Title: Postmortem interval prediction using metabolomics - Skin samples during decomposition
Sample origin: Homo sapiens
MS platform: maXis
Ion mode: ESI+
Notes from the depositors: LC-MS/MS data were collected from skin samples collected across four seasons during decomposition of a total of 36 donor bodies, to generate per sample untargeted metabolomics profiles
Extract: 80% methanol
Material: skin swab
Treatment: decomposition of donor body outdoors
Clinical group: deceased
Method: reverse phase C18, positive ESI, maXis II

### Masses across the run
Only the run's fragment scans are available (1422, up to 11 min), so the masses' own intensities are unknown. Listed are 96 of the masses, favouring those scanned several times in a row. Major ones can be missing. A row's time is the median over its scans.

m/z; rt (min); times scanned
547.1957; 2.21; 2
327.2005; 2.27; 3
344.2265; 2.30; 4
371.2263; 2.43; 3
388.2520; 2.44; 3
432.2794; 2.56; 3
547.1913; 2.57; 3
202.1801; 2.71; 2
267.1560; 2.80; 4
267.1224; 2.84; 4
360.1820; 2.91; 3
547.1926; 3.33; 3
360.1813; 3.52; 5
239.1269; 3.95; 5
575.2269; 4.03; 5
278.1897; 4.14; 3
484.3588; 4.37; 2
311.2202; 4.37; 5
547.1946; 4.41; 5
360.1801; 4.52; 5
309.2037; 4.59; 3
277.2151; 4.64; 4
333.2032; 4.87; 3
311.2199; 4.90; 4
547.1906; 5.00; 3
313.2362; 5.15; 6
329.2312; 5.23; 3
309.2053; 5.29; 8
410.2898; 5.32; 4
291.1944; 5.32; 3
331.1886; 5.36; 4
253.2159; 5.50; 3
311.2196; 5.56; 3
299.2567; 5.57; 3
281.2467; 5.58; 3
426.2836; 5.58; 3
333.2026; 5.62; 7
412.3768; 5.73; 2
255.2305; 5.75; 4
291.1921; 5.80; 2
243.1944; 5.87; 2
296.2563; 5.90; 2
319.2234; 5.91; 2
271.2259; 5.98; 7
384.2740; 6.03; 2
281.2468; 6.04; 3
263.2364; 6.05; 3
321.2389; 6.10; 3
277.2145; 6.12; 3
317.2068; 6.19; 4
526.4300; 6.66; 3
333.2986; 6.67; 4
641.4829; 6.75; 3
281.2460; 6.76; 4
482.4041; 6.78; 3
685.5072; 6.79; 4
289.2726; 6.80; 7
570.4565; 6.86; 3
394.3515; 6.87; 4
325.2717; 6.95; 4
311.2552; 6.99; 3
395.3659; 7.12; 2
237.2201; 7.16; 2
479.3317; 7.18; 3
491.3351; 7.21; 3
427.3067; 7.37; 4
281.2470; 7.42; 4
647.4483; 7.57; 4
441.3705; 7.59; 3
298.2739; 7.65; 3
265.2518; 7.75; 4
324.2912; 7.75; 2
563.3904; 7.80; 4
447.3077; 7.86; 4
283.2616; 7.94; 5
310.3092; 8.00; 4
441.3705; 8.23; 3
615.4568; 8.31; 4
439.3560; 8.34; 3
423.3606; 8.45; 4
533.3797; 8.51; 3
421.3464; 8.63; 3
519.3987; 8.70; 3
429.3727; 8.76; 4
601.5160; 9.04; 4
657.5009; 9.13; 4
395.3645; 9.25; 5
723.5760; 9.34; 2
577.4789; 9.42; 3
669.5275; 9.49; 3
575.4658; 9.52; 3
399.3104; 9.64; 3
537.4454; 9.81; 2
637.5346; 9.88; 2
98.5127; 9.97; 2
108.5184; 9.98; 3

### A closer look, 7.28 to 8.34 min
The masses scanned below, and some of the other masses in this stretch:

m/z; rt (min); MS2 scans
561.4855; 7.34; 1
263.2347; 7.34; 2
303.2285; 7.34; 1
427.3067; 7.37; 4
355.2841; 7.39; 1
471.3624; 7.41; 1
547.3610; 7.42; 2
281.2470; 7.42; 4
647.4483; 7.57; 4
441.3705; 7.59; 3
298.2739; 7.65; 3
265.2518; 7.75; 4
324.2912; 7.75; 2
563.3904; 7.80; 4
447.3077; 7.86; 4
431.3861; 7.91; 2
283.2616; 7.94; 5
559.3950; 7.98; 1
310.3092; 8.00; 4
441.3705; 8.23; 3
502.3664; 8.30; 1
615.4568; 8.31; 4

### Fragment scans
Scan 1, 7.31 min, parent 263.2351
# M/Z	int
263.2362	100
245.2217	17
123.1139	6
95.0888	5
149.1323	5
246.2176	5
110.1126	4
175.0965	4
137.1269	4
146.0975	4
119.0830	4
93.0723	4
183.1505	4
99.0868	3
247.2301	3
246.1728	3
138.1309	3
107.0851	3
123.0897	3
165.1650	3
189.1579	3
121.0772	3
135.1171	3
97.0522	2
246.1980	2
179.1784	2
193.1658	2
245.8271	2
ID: Ion formula probably C18H31O+.

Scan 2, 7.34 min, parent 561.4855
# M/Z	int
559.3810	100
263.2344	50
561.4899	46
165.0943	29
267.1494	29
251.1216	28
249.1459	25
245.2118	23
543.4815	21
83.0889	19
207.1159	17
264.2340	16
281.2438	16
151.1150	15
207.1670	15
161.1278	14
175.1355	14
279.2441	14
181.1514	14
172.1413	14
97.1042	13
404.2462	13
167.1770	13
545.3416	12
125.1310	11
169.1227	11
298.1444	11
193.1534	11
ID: Ion formula probably C36H65O4+. This scan alone may not settle the call. Much of the strong signal is not assigned to this ion.

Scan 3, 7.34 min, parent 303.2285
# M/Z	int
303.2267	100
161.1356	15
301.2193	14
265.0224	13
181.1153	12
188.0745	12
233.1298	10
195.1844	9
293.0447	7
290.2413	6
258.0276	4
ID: Composition C18H32NaO2+; not identified further. This ion alone may not settle the call.

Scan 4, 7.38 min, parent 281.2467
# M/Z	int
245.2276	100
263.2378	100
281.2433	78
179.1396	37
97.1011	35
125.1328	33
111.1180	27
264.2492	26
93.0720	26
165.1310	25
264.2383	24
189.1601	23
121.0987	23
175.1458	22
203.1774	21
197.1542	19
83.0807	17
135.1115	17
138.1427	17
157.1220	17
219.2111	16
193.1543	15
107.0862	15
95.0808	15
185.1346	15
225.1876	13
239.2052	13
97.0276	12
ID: Mass differences fit H2O to 263.2378, 2 H2O to 245.2276. Small ions: 125.1328 C9H17+, 111.1180 C8H15+, 107.0862 C8H11+, 97.1011 C7H13+.

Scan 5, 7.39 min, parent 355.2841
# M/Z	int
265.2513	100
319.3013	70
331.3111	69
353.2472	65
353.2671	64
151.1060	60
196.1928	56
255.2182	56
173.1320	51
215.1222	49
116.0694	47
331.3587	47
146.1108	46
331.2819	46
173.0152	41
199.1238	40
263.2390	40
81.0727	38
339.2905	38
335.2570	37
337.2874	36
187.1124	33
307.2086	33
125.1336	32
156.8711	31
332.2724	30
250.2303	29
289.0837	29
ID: Small ions: 151.1060 C5H15N2O3+, 125.1336 C9H17+, 116.0694 C5H10NO2+.

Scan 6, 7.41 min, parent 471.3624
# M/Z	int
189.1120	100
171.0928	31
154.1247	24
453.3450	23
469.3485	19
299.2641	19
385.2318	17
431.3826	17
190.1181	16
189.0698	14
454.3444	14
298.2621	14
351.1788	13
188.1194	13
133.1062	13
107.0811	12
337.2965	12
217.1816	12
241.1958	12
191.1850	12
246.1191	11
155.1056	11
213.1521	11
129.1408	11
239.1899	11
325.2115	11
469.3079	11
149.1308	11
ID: Ion formula probably C27H51O6+. This scan alone may not settle the call.

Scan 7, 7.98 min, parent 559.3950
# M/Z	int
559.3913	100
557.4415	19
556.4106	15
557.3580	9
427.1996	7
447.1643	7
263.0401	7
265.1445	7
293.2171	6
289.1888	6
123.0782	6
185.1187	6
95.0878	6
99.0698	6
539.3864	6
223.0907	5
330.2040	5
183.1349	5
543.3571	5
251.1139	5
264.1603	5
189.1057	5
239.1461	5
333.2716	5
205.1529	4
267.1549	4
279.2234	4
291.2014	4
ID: Mass differences fit HF to 539.3864.

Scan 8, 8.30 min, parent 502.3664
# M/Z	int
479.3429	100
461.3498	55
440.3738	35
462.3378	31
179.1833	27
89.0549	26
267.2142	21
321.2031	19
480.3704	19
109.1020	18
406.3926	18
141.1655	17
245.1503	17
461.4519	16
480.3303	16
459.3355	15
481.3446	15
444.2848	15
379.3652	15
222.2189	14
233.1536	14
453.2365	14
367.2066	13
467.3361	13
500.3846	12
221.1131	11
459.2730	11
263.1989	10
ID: Small ions: 141.1655 C10H21+, 109.1020 C8H13+.

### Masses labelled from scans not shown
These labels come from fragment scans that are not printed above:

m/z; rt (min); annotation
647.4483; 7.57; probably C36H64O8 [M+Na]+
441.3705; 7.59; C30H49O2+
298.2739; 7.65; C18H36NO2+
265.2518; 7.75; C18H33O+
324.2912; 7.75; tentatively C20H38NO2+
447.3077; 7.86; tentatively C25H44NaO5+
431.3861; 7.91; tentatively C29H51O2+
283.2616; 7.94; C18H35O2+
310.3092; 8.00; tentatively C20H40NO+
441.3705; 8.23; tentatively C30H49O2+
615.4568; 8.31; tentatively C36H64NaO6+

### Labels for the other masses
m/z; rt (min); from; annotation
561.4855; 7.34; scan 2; tentatively C36H65O4+ (the spectrum may be mixed)
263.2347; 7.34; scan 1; tentatively C18H31O+
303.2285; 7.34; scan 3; probably C18H32NaO2+
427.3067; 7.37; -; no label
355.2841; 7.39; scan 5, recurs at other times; no label (perhaps background, or a peak's tail)
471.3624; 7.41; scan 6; tentatively C27H51O6+
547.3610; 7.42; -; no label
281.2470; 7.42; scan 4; no label
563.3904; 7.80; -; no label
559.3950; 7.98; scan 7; no label
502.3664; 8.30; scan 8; no label